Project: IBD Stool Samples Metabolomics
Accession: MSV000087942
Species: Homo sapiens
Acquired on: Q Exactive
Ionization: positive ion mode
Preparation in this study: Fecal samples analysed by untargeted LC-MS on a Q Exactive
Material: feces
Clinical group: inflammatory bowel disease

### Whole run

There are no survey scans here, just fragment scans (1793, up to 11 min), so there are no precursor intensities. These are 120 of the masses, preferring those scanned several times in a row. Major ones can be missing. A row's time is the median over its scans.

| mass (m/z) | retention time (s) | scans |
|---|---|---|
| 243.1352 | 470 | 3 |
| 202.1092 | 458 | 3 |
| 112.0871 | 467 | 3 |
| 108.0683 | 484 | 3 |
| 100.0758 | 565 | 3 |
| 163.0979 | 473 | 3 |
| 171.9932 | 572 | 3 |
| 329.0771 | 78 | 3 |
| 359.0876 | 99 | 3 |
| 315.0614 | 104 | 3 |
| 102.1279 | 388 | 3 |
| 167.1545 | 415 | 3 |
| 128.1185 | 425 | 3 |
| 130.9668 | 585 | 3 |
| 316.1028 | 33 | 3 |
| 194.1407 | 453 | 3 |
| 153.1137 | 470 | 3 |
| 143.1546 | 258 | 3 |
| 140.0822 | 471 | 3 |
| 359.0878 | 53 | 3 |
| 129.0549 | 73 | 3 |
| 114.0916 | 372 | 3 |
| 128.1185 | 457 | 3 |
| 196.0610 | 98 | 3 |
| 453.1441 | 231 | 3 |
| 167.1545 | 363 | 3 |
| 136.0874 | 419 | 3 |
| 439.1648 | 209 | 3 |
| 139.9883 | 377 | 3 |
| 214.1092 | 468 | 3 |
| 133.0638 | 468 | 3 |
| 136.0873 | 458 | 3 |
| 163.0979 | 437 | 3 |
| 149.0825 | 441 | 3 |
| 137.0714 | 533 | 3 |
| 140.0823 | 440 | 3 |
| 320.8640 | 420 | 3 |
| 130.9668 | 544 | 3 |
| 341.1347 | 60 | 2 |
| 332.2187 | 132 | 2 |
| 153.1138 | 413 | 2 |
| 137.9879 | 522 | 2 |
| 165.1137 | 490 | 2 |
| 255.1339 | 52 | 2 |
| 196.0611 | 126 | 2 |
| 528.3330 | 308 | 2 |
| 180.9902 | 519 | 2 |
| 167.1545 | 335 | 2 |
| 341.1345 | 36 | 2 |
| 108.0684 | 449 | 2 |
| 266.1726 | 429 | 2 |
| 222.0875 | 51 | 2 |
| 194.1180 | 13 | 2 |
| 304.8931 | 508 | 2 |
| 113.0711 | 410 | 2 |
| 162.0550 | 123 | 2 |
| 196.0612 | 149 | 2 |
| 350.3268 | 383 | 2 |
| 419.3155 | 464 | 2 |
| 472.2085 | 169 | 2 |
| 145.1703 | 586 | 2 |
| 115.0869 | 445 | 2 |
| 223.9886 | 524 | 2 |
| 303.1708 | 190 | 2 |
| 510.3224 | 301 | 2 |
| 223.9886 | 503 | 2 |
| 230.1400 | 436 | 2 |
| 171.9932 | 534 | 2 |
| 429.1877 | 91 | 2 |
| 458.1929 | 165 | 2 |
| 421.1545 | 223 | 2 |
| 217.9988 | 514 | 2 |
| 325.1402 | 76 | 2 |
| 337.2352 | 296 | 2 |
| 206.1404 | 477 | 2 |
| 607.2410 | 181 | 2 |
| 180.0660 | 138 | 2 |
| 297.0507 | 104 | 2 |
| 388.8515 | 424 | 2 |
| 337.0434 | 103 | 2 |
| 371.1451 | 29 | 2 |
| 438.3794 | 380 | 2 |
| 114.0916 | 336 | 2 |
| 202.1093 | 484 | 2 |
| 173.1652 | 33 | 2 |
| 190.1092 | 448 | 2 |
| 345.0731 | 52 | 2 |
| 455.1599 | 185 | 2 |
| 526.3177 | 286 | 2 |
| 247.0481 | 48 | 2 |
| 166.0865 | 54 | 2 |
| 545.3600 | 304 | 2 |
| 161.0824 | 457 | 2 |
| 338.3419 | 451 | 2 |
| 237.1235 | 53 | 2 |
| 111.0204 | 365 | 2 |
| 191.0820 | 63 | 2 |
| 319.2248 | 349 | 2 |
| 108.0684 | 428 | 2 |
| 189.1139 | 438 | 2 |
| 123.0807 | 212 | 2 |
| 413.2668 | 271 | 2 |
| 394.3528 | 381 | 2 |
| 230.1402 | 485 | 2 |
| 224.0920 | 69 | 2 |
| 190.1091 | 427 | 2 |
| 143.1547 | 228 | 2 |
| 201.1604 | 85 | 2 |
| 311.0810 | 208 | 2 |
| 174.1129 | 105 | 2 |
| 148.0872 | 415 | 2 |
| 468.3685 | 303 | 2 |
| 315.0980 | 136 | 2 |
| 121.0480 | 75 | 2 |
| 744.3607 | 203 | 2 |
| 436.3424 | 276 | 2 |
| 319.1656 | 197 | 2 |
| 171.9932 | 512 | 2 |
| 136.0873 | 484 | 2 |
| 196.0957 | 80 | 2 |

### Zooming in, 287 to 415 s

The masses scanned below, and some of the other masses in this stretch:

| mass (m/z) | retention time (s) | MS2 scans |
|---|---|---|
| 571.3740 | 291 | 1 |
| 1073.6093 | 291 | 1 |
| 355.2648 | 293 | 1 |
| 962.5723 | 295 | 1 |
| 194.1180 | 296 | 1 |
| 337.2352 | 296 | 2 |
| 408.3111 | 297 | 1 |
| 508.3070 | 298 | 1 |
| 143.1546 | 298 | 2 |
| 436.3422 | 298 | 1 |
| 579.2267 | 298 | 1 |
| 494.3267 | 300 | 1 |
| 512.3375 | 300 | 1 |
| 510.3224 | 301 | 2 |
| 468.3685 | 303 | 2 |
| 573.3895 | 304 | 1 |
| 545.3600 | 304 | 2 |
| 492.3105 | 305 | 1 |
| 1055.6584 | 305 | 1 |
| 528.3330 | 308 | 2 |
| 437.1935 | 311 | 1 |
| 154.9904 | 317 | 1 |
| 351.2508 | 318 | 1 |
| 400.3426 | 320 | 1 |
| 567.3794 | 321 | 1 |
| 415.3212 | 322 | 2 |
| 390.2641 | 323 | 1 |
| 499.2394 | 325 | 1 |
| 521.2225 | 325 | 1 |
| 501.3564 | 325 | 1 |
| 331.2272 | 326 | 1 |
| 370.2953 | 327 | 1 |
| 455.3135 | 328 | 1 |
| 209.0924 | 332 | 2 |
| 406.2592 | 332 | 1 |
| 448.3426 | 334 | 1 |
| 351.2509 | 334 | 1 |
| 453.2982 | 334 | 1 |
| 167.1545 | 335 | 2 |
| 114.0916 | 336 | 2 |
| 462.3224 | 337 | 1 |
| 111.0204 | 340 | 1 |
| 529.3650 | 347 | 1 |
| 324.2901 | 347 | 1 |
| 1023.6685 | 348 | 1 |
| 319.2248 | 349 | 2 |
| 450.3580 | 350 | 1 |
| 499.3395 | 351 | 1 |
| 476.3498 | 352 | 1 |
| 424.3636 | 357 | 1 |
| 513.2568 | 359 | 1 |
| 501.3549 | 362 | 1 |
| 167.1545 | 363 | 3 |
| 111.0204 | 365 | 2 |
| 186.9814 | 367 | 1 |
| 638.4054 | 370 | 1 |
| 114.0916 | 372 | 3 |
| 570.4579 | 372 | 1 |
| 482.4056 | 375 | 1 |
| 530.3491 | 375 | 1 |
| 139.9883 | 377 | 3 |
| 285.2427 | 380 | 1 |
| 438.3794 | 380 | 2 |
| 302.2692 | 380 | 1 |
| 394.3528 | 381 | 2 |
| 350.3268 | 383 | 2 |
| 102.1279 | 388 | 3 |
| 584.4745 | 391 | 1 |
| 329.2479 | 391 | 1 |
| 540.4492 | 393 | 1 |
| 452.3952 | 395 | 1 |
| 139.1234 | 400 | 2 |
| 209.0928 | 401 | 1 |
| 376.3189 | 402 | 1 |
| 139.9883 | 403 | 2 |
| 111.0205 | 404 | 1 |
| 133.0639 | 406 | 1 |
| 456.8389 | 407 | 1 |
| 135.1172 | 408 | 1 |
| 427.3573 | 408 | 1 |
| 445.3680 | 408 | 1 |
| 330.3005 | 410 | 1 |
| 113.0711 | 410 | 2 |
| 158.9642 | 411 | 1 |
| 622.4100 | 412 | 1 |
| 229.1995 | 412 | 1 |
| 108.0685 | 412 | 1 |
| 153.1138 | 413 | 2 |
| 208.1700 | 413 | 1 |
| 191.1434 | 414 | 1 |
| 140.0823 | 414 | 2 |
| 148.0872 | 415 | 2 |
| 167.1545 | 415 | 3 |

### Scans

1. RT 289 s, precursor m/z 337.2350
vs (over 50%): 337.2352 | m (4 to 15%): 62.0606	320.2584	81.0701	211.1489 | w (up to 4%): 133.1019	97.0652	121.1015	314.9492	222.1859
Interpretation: Ion formula probably C18H34NaO4+. A better scan would help confirm this.

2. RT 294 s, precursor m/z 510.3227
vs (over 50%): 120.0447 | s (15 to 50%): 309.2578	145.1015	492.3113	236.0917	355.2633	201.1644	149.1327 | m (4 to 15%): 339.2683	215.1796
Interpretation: Ion formula probably C31H44NO5+. A better scan would help confirm this. Estimated probability 0.69.
Peak assignments: 120.0447 C7H6NO+; 145.1015 C11H13+; 149.1327 C11H17+; 201.1644 C15H21+; 215.1796 C16H23+; 236.0917 C12H14NO4+; 309.2578 C23H33+; 339.2683 C24H35O+; 355.2633 C24H35O2+; 492.3113 C31H42NO4+ (loss of H2O)

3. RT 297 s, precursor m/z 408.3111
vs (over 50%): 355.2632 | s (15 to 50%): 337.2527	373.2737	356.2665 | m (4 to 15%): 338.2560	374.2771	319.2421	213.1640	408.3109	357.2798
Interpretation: [M+NH4]+ of C24H38O4; a weak lead is 7alpha-hydroxy-3-oxo-5beta-cholan-24-oate, CC(CCC(=O)O)C1CCC2C3C(O)CC4CC(=O)CCC4(C)C3CCC12C or something close to it. Estimated probability 0.69. Class: Steroids and steroid derivatives.
Peak assignments: 213.1640 C16H21+; 319.2421 C24H31+; 337.2527 C24H33O+; 355.2632 C24H35O2+ (loss of 2 H2O + NH3); 373.2737 C24H37O3+ (loss of H2O + NH3); 408.3109 C24H42NO4+ (precursor)
Candidates for C24H38O4 [M+NH4]+, with the chance of each: 7alpha-hydroxy-3-oxo-5beta-cholan-24-oate, CC(CCC(=O)O)C1CCC2C3C(O)CC4CC(=O)CCC4(C)C3CCC12C (0.42); 12alpha-hydroxy-3-oxo-5beta-cholan-24-oate, CC(CCC(=O)O)C1CCC2C3CCC4CC(=O)CCC4(C)C3CC(O)C12C (0.24); 3beta-Hydroxy-11-oxo-5beta-cholan-24-oic Acid, CC(CCC(=O)O)C1CCC2C3CCC4CC(O)CCC4(C)C3C(=O)CC12C (0.06); CC(CCC(=O)O)C1CCC2C3CC(=O)C4CC(O)CCC4(C)C3CCC12C (0.05); not listed (0.23)

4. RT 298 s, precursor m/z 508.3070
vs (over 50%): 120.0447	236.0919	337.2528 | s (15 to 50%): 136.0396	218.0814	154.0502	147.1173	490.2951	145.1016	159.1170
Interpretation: Ion formula C31H42NO5+; adduct and structure open. Estimated probability 0.92. Class: Steroids and steroid derivatives.
Peak assignments: 120.0447 C7H6NO+; 136.0396 C7H6NO2+; 145.1016 C11H13+; 147.1173 C11H15+; 154.0502 C7H8NO3+; 159.1170 C12H15+; 218.0814 C12H12NO3+; 236.0919 C12H14NO4+; 337.2528 C24H33O+; 490.2951 C31H40NO4+ (loss of H2O)

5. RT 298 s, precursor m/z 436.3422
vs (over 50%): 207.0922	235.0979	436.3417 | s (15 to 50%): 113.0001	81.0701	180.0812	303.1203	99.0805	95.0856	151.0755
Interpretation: Ion formula probably C26H46NO4+. A better scan would help confirm this.

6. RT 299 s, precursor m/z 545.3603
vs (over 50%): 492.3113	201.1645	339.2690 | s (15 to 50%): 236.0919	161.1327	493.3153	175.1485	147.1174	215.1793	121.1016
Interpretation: [M+NH4]+ of C31H45NO6; a weak lead is CC(CCC(=O)Nc1ccc(O)c(C(=O)O)c1)C1CCC2C3C(O)CC4CC(O)CCC4(C)C3CCC12C or something close to it. Estimated probability 0.51. Class: Steroids and steroid derivatives.
Peak assignments: 121.1016 C9H13+; 147.1174 C11H15+; 161.1327 C12H17+; 175.1485 C13H19+; 201.1645 C15H21+; 215.1793 C16H23+; 236.0919 C12H14NO4+; 339.2690 C24H35O+; 492.3113 C31H42NO4+ (loss of 2 H2O + NH3)
Candidates for C31H45NO6 [M+NH4]+, with the chance of each: CC(CCC(=O)Nc1ccc(O)c(C(=O)O)c1)C1CCC2C3C(O)CC4CC(O)CCC4(C)C3CCC12C (0.39); not listed (0.61)

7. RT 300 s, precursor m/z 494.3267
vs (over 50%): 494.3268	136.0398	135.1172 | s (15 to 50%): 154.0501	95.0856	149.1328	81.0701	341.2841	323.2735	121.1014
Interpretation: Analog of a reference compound (CC(CCC(=O)O)C1CCC2C3C(O)CC4CC(Nc5c(O)cccc5C(=O)O)CCC4(C)C3CCC12C); mass difference -34.0055, -H2O2. So [M+H]+ of C31H43NO4. The link is tentative.
Peak assignments: 81.0701 C6H9+; 95.0856 C7H11+; 121.1014 C9H13+; 135.1172 C10H15+; 136.0398 C7H6NO2+; 149.1328 C11H17+; 154.0501 C7H8NO3+; 323.2735 C24H35+; 494.3268 C31H44NO4+ (precursor)

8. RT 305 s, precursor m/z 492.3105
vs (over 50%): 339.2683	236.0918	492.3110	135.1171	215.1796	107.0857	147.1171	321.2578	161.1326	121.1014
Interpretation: Comes out with scan 6, and together they fit one molecule, C31H45NO6, as [M+NH4]+ there and [M+H-2H2O]+ here. So this ion is probably C31H42NO4+.
Peak assignments: 107.0857 C8H11+; 121.1014 C9H13+; 135.1171 C10H15+; 147.1171 C11H15+; 161.1326 C12H17+; 215.1796 C16H23+; 236.0918 C12H14NO4+; 321.2578 C24H33+; 339.2683 C24H35O+; 492.3110 C31H42NO4+ (precursor)

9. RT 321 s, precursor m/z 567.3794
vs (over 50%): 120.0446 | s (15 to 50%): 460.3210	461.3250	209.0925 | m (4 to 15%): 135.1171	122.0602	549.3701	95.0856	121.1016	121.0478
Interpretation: Ion C34H51N2O5+, likely [M+H]+ of C34H50N2O5; structure open. Estimated probability 0.99. Class: Steroids and steroid derivatives.
Peak assignments: 95.0856 C7H11+; 120.0446 C7H6NO+; 121.1016 C9H13+; 122.0602 C7H8NO+; 135.1171 C10H15+; 209.0925 C10H13N2O3+; 460.3210 C31H42NO2+; 549.3701 C34H49N2O4+ (loss of H2O)

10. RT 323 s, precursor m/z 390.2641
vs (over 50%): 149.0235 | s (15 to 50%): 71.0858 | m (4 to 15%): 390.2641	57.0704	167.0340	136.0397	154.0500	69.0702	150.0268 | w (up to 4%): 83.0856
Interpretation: Ion formula C23H36NO4+; adduct and structure open. Estimated probability 0.99. Class: Benzene and substituted derivatives.
Peak assignments: 57.0704 C4H9+; 69.0702 C5H9+; 71.0858 C5H11+; 136.0397 C7H6NO2+; 149.0235 C8H5O3+; 154.0500 C7H8NO3+; 167.0340 C8H7O4+; 390.2641 C23H36NO4+ (precursor)

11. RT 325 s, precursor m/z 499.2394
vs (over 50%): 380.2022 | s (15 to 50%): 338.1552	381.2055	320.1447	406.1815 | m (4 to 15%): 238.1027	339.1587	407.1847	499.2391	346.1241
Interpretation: Likely CC(C)c1c(C(=O)Nc2ccccc2)c(-c2ccccc2)c(-c2ccc(F)cc2)n1CCCCC(=O)O (C31H31FN2O3, [M+H]+). Estimated probability 0.74. Class: Pyrroles.
Peak assignments: 238.1027 C16H13FN+; 346.1241 C22H17FNO2+; 499.2391 C31H32FN2O3+ (precursor)
Candidates for C31H31FN2O3 [M+H]+, with the chance of each: CC(C)c1c(C(=O)Nc2ccccc2)c(-c2ccccc2)c(-c2ccc(F)cc2)n1CCCCC(=O)O (0.74); not listed (0.26)

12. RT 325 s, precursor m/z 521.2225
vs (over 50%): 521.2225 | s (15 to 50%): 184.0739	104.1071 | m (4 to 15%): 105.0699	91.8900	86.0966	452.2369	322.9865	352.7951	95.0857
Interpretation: Appears at about the same time as scan 11, and the two masses fit one molecule, C31H31FN2O3, as [M+H]+ there and [M+Na]+ here. From this scan alone: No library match. No confident formula. By mass alone: 105.0699 C8H9+, 104.1071 C5H14NO+, 95.0857 C7H11+, 86.0966 C5H12N+. Possible markers: 104.1071 (choline).

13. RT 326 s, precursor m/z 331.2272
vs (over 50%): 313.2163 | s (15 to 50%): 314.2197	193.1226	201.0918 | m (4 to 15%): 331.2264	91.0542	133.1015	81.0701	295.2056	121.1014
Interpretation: Ion formula C21H31O3+; adduct and structure open. Estimated probability 1.00.
Peak assignments: 81.0701 C6H9+; 91.0542 C7H7+; 121.1014 C9H13+; 133.1015 C10H13+; 193.1226 C12H17O2+; 201.0918 C13H13O2+; 295.2056 C21H27O+ (loss of 2 H2O); 313.2163 C21H29O2+ (loss of H2O); 331.2264 C21H31O3+ (precursor)

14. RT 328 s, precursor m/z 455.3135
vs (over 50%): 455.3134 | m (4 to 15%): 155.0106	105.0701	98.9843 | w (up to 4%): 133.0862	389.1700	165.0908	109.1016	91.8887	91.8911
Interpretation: Ion formula C27H44NaO4+; adduct and structure open. This ion alone may not settle the call. Estimated probability 0.94.
Peak assignments: 105.0701 C8H9+; 109.1016 C8H13+; 165.0908 C10H13O2+; 455.3134 C27H44NaO4+ (precursor)

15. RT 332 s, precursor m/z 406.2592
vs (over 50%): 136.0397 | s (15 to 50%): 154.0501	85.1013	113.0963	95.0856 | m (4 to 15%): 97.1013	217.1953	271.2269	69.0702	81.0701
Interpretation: Ion C23H36NO5+, likely [M+H]+ of C23H35NO5; structure open. Estimated probability 0.82. Class: Benzene and substituted derivatives.
Peak assignments: 69.0702 C5H9+; 81.0701 C6H9+; 85.1013 C6H13+; 95.0856 C7H11+; 97.1013 C7H13+; 113.0963 C7H13O+; 136.0397 C7H6NO2+; 154.0501 C7H8NO3+; 217.1953 C16H25+; 271.2269 C16H31O3+

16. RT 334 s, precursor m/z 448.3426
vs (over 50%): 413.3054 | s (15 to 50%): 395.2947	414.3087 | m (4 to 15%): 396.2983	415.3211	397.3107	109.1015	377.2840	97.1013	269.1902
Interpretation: [M+NH4]+ of C27H42O4; a weak lead is CC(CCCC(C)C1CCC2C3C(O)CC4=CC(=O)CCC4(C)C3CCC12C)C(=O)O or something close to it. Estimated probability 0.57. Class: Steroids and steroid derivatives.
Peak assignments: 97.1013 C7H13+; 109.1015 C8H13+; 377.2840 C27H37O+; 395.2947 C27H39O2+ (loss of 2 H2O + NH3); 413.3054 C27H41O3+ (loss of H2O + NH3)
Candidates for C27H42O4 [M+NH4]+, with the chance of each: CC(CCCC(C)C1CCC2C3C(O)CC4=CC(=O)CCC4(C)C3CCC12C)C(=O)O (0.27); not listed (0.73)

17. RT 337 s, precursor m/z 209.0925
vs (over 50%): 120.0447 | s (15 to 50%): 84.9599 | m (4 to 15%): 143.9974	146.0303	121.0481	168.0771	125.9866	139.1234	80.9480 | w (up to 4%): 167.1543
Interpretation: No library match. Formula candidates: C10H13N2O3+ 0.14. By mass alone: 168.0771 C7H10N3O2+.

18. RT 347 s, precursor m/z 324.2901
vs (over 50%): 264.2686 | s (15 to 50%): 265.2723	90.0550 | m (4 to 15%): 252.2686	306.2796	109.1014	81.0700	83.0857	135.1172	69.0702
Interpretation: Ion formula C20H38NO2+; adduct and structure open. Estimated probability 1.00. Class: Sphingolipids.
Peak assignments: 69.0702 C5H9+; 81.0700 C6H9+; 83.0857 C6H11+; 90.0550 C3H8NO2+; 109.1014 C8H13+; 135.1172 C10H15+; 252.2686 C17H34N+ (loss of C3H4O2); 264.2686 C18H34N+ (loss of C2H4O2); 306.2796 C20H36NO+ (loss of H2O)

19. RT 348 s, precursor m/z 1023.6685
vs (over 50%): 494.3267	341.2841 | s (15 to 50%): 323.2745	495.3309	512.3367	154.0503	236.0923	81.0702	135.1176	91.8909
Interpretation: Ion formula C62H91N2O10+; adduct and structure open. Estimated probability 0.93. Class: Steroids and steroid derivatives.
Peak assignments: 81.0702 C6H9+; 135.1176 C10H15+; 154.0503 C7H8NO3+; 236.0923 C12H14NO4+; 323.2745 C24H35+; 341.2841 C24H37O+; 494.3267 C31H44NO4+; 512.3367 C31H46NO5+

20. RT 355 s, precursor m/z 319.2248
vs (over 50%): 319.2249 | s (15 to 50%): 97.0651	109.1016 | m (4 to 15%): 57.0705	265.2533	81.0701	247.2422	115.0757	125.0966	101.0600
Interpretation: Ion formula C18H32NaO3+; adduct and structure open. This ion alone may not settle the call. Estimated probability 0.98.
Peak assignments: 57.0705 C4H9+; 81.0701 C6H9+; 97.0651 C6H9O+; 101.0600 C5H9O2+; 109.1016 C8H13+; 115.0757 C6H11O2+; 125.0966 C8H13O+; 319.2249 C18H32NaO3+ (precursor)

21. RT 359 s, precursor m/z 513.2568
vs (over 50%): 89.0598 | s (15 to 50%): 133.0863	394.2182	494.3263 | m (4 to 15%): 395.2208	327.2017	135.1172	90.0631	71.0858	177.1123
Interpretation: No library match. No confident formula. By mass alone: 135.1172 C10H15+, 133.0863 C6H13O3+, 89.0598 C4H9O2+, 71.0858 C5H11+. Possible markers: 133.0863 (polyethylene glycol unit), 89.0598 (polyethylene glycol unit).

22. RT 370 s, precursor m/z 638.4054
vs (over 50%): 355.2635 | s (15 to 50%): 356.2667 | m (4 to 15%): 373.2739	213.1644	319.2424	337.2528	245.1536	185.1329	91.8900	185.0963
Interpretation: Ion C38H56NO7+, likely [M+NH4]+ of C38H52O7; structure open. Estimated probability 0.92.
Peak assignments: 185.0963 C13H13O+; 185.1329 C14H17+; 213.1644 C16H21+; 245.1536 C16H21O2+; 319.2424 C24H31+; 337.2528 C24H33O+; 355.2635 C24H35O2+; 373.2739 C24H37O3+
Candidates for C38H52O7 [M+NH4]+, with the chance of each: COc1ccc2cc(C(C)C(=O)OC3CCC4(C)C(C3)CC(O)C3C4CC(O)C4(C)C(C(C)CCC(=O)O)CCC34)ccc2c1 (in silico) (0.19); not listed (0.81)

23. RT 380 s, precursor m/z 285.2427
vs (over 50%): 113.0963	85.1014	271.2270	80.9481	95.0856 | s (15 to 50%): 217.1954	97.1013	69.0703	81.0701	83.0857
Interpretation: Ion C17H33O3+, likely [M+H]+ of C17H32O3; structure open. Estimated probability 0.87.
Peak assignments: 69.0703 C5H9+; 81.0701 C6H9+; 83.0857 C6H11+; 85.1014 C6H13+; 95.0856 C7H11+; 97.1013 C7H13+; 113.0963 C7H13O+; 217.1954 C16H25+; 271.2270 C16H31O3+ (loss of CH2)
Candidates for C17H32O3 [M+H]+, with the chance of each: methyl 12-oxohexadecanoate, CCCCC(=O)CCCCCCCCCCC(=O)OC (0.10); methyl 11-oxohexadecanoate, CCCCCC(=O)CCCCCCCCCC(=O)OC (0.03); not listed (0.87)

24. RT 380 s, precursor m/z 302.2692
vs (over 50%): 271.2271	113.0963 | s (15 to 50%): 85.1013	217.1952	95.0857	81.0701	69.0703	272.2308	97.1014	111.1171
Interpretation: Appears at about the same time as scan 23, and together they fit one molecule, C17H32O3, as [M+H]+ there and [M+NH4]+ here. So this ion is probably C17H36NO3+.
Peak assignments: 69.0703 C5H9+; 81.0701 C6H9+; 85.1013 C6H13+; 95.0857 C7H11+; 97.1014 C7H13+; 111.1171 C8H15+; 113.0963 C7H13O+; 217.1952 C16H25+; 271.2271 C16H31O3+ (loss of CH5N)

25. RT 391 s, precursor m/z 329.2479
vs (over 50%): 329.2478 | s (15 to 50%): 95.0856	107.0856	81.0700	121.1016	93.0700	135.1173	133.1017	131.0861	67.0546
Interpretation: Ion formula C22H33O2+; adduct and structure open. Estimated probability 1.00. Class: Fatty Acyls.
Peak assignments: 67.0546 C5H7+; 81.0700 C6H9+; 93.0700 C7H9+; 95.0856 C7H11+; 107.0856 C8H11+; 121.1016 C9H13+; 131.0861 C10H11+; 133.1017 C10H13+; 135.1173 C10H15+; 329.2478 C22H33O2+ (precursor)

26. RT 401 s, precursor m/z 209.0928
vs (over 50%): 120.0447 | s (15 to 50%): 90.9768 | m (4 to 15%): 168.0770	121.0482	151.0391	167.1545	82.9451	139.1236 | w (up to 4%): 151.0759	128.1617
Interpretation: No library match. Formula candidates: C10H13N2O3+ 0.18. By mass alone: 168.0770 C7H10N3O2+.

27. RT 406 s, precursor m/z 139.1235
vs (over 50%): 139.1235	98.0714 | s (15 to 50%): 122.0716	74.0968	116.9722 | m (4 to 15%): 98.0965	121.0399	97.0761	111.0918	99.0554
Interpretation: Ion formula probably C8H15N2+. This spectrum alone may not be enough to confirm it.

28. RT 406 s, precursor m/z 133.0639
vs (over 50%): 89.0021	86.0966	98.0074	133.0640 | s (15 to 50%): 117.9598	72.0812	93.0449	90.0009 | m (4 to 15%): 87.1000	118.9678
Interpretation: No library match. No confident formula. By mass alone: 93.0449 C5H5N2+, 86.0966 C5H12N+, 72.0812 C4H10N+. Possible markers: 86.0966 (leucine or isoleucine immonium).

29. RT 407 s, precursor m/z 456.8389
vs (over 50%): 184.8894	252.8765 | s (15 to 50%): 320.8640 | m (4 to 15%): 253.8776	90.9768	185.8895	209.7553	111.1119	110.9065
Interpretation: Reads as inorganic or metal-containing ion. Estimated probability 0.80.

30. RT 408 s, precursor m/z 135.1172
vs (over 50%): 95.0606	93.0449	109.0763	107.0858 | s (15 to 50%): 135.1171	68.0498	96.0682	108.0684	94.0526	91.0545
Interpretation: Ion formula C10H15+; adduct and structure open. A better scan would help confirm this. Much of the strong signal is not assigned to this ion.

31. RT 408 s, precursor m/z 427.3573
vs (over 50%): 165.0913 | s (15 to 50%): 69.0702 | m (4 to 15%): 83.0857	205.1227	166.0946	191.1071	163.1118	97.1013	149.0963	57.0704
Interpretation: Ion C29H47O2+, likely [M+H]+ of C29H46O2; structure open. Estimated probability 0.84. Class: Prenol lipids.
Peak assignments: 57.0704 C4H9+; 69.0702 C5H9+; 83.0857 C6H11+; 97.1013 C7H13+; 149.0963 C10H13O+; 163.1118 C11H15O+; 165.0913 C10H13O2+; 191.1071 C12H15O2+; 205.1227 C13H17O2+
Candidates for C29H46O2 [M+H]+, with the chance of each: CC(C)=CCCC(C)=CCCC(C)CCCC1(C)CCc2c(C)c(O)c(C)c(C)c2O1 (0.49); not listed (0.51)

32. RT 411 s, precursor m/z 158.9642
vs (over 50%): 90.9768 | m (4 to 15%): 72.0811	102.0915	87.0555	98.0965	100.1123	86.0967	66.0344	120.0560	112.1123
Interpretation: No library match. No confident formula.

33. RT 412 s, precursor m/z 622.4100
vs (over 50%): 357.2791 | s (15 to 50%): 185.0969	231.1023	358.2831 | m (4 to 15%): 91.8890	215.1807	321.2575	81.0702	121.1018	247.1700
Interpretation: Ion C38H56NO6+, likely [M+NH4]+ of C38H52O6; structure open. Estimated probability 0.94. Class: Steroids and steroid derivatives.
Peak assignments: 81.0702 C6H9+; 121.1018 C9H13+; 185.0969 C13H13O+; 215.1807 C16H23+; 231.1023 C14H15O3+; 247.1700 C16H23O2+; 321.2575 C24H33+; 357.2791 C24H37O2+
Candidates for C38H52O6 [M+NH4]+, with the chance of each: COc1ccc2cc(C(C)C(=O)OC3CCC4(C)C(C3)CC(O)C3C4CCC4(C)C(C(C)CCC(=O)O)CCC34)ccc2c1 (in silico) (0.16); COc1ccc2cc(C(C)C(=O)OC3CCC4(C)C(C3)C(O)CC3C5CCC(C(C)CCC(=O)O)C5(C)CCC34)ccc2c1 (in silico) (0.06); not listed (0.78)

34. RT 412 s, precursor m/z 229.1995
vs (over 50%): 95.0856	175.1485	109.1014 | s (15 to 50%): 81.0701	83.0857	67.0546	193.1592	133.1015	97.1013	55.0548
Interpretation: Ion formula C13H26NO2+; adduct and structure open. What was isolated is the M+1 isotope of that ion. Estimated probability 0.98.

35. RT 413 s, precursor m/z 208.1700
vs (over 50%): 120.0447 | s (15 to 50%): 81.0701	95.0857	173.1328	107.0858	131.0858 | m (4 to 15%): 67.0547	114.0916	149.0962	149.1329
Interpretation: Ion formula C13H22NO+; adduct and structure open. Estimated probability 0.96.
Peak assignments: 67.0547 C5H7+; 81.0701 C6H9+; 95.0857 C7H11+; 107.0858 C8H11+; 114.0916 C6H12NO+ (loss of C7H10); 131.0858 C10H11+; 149.0962 C10H13O+ (loss of C3H9N); 149.1329 C11H17+ (loss of C2H5NO); 173.1328 C13H17+ (loss of H2O + NH3)

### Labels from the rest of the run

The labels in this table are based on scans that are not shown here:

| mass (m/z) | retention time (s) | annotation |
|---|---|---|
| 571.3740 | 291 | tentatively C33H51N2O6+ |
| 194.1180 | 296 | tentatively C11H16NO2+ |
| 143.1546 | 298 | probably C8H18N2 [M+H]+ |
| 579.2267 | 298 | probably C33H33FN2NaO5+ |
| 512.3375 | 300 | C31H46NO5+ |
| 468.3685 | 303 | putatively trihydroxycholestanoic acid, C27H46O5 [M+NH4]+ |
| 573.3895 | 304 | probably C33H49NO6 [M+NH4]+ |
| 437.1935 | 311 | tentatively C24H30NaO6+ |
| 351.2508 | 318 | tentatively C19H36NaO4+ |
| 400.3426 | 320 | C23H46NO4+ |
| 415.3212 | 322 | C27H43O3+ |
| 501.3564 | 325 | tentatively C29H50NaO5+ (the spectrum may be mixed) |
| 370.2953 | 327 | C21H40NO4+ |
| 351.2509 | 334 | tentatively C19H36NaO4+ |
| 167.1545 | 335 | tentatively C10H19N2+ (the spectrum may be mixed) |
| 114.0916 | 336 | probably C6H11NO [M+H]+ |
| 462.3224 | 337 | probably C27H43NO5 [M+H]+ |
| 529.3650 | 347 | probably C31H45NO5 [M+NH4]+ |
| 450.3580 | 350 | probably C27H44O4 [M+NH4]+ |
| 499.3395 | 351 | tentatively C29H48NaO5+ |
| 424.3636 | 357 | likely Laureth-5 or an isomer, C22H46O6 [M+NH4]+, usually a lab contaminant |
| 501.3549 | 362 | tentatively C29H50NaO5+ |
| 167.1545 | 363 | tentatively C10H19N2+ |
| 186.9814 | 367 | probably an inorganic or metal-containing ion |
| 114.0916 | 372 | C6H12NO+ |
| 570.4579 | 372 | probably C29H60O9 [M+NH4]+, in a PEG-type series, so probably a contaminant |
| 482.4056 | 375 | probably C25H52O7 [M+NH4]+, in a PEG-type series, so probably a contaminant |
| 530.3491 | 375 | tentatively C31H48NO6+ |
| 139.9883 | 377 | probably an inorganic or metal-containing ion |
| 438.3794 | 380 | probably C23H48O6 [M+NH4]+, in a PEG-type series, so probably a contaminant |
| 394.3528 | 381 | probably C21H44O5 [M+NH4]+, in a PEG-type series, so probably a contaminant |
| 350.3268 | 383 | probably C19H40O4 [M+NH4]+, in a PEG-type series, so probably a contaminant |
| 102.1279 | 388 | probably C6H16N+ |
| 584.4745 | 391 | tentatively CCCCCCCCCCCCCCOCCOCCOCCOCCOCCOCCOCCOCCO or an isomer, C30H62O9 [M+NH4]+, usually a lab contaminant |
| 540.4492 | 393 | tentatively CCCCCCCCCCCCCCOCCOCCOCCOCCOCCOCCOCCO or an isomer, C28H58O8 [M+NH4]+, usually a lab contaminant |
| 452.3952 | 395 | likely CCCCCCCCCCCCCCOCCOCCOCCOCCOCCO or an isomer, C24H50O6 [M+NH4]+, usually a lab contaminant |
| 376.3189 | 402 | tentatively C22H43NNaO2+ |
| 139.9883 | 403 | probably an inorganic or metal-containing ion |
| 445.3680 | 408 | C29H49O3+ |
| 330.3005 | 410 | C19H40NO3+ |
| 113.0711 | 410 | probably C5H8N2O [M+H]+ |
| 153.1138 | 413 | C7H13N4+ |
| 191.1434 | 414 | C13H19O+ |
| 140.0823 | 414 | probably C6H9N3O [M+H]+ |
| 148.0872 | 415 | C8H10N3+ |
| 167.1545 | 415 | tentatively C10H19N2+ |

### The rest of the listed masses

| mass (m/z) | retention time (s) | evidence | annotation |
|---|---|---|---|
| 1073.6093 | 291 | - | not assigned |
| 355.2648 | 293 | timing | probably [M+H-2H2O]+ of the molecule that gives 408.3111 (tentatively 7alpha-hydroxy-3-oxo-5beta-cholan-24-oate or an isomer) |
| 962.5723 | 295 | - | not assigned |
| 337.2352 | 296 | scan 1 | tentatively C18H34NaO4+ |
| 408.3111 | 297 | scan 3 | tentatively 7alpha-hydroxy-3-oxo-5beta-cholan-24-oate or an isomer, C24H38O4 [M+NH4]+ |
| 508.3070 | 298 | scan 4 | C31H42NO5+ |
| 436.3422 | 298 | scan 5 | tentatively C26H46NO4+ |
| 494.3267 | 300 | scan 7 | probably C31H43NO4 [M+H]+ |
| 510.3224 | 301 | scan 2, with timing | probably [M+H-H2O]+ of the molecule that gives 545.3600 (C31H45NO6) |
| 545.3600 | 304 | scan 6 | tentatively CC(CCC(=O)Nc1ccc(O)c(C(=O)O)c1)C1CCC2C3C(O)CC4CC(O)CCC4(C)C3CCC12C or an isomer, C31H45NO6 [M+NH4]+ |
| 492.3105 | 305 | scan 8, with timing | probably [M+H-2H2O]+ of the molecule that gives 545.3600 (C31H45NO6) |
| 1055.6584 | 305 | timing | probably [2M+H]+ of the molecule that gives 545.3600 (C31H45NO6) |
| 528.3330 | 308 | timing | probably [M+H]+ of the molecule that gives 545.3600 (C31H45NO6) |
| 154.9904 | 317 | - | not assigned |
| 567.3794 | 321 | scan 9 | probably C34H50N2O5 [M+H]+ |
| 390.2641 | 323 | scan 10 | C23H36NO4+ |
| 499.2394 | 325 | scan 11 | likely CC(C)c1c(C(=O)Nc2ccccc2)c(-c2ccccc2)c(-c2ccc(F)cc2)n1CCCCC(=O)O, C31H31FN2O3 [M+H]+ |
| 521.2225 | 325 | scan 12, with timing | probably [M+Na]+ of the molecule that gives 499.2394 (C31H31FN2O3) |
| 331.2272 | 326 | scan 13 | C21H31O3+ |
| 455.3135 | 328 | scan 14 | probably C27H44NaO4+ |
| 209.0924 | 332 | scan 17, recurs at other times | not assigned (perhaps background, or a peak's tail) |
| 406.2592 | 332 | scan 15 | probably C23H35NO5 [M+H]+ |
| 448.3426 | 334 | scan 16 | tentatively CC(CCCC(C)C1CCC2C3C(O)CC4=CC(=O)CCC4(C)C3CCC12C)C(=O)O or an isomer, C27H42O4 [M+NH4]+ |
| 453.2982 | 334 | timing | probably [M+Na]+ of the molecule that gives 448.3426 (C27H42O4) |
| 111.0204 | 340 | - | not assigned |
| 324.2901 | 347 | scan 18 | C20H38NO2+ |
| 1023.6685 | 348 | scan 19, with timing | probably [2M+H]+ of the molecule that gives 529.3650 (C31H45NO5) |
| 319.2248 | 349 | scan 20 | probably C18H32NaO3+ |
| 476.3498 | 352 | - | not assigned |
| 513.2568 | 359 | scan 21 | not assigned |
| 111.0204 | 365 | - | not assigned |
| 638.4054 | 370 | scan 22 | probably C38H52O7 [M+NH4]+ |
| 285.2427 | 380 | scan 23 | probably C17H32O3 [M+H]+ |
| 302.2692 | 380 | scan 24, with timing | probably [M+NH4]+ of the molecule that gives 285.2427 (C17H32O3) |
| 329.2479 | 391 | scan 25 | C22H33O2+ |
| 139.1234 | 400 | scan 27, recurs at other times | tentatively C8H15N2+ (perhaps background, or a peak's tail) |
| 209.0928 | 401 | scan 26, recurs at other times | not assigned (perhaps background, or a peak's tail) |
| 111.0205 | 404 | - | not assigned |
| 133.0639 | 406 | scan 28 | not assigned |
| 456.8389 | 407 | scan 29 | probably an inorganic or metal-containing ion |
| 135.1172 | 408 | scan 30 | probably C10H15+ (the spectrum may be mixed) |
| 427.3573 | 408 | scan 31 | probably C29H46O2 [M+H]+ |
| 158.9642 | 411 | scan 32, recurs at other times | not assigned (perhaps background, or a peak's tail) |
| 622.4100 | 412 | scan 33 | probably C38H52O6 [M+NH4]+ |
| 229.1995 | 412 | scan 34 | perhaps an isotope peak of C13H26NO2+ |
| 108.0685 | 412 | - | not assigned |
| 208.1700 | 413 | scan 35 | C13H22NO+ |

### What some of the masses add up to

- At 297 s, 2 masses probably come from one molecule, tentatively 7alpha-hydroxy-3-oxo-5beta-cholan-24-oate or an isomer (C24H38O4): 408.3111 [M+NH4]+ and 355.2648 [M+H-2H2O]+.
- At 304 s, 5 masses probably come from one molecule, tentatively CC(CCC(=O)Nc1ccc(O)c(C(=O)O)c1)C1CCC2C3C(O)CC4CC(O)CCC4(C)C3CCC12C or an isomer (C31H45NO6): 545.3600 [M+NH4]+, 528.3330 [M+H]+, 510.3224 [M+H-H2O]+, 492.3105 [M+H-2H2O]+ and 1055.6584 [2M+H]+.
- At 325 s, 2 masses probably come from one molecule, likely CC(C)c1c(C(=O)Nc2ccccc2)c(-c2ccccc2)c(-c2ccc(F)cc2)n1CCCCC(=O)O (C31H31FN2O3): 499.2394 [M+H]+ and 521.2225 [M+Na]+.
- At 334 s, 2 masses probably come from one molecule, tentatively CC(CCCC(C)C1CCC2C3C(O)CC4=CC(=O)CCC4(C)C3CCC12C)C(=O)O or an isomer (C27H42O4): 448.3426 [M+NH4]+ and 453.2982 [M+Na]+.
- At 347 s, 2 masses probably come from one molecule, C31H45NO5: 529.3650 [M+NH4]+ and 1023.6685 [2M+H]+.
- At 380 s, 2 masses probably come from one molecule, C17H32O3: 285.2427 [M+H]+ and 302.2692 [M+NH4]+.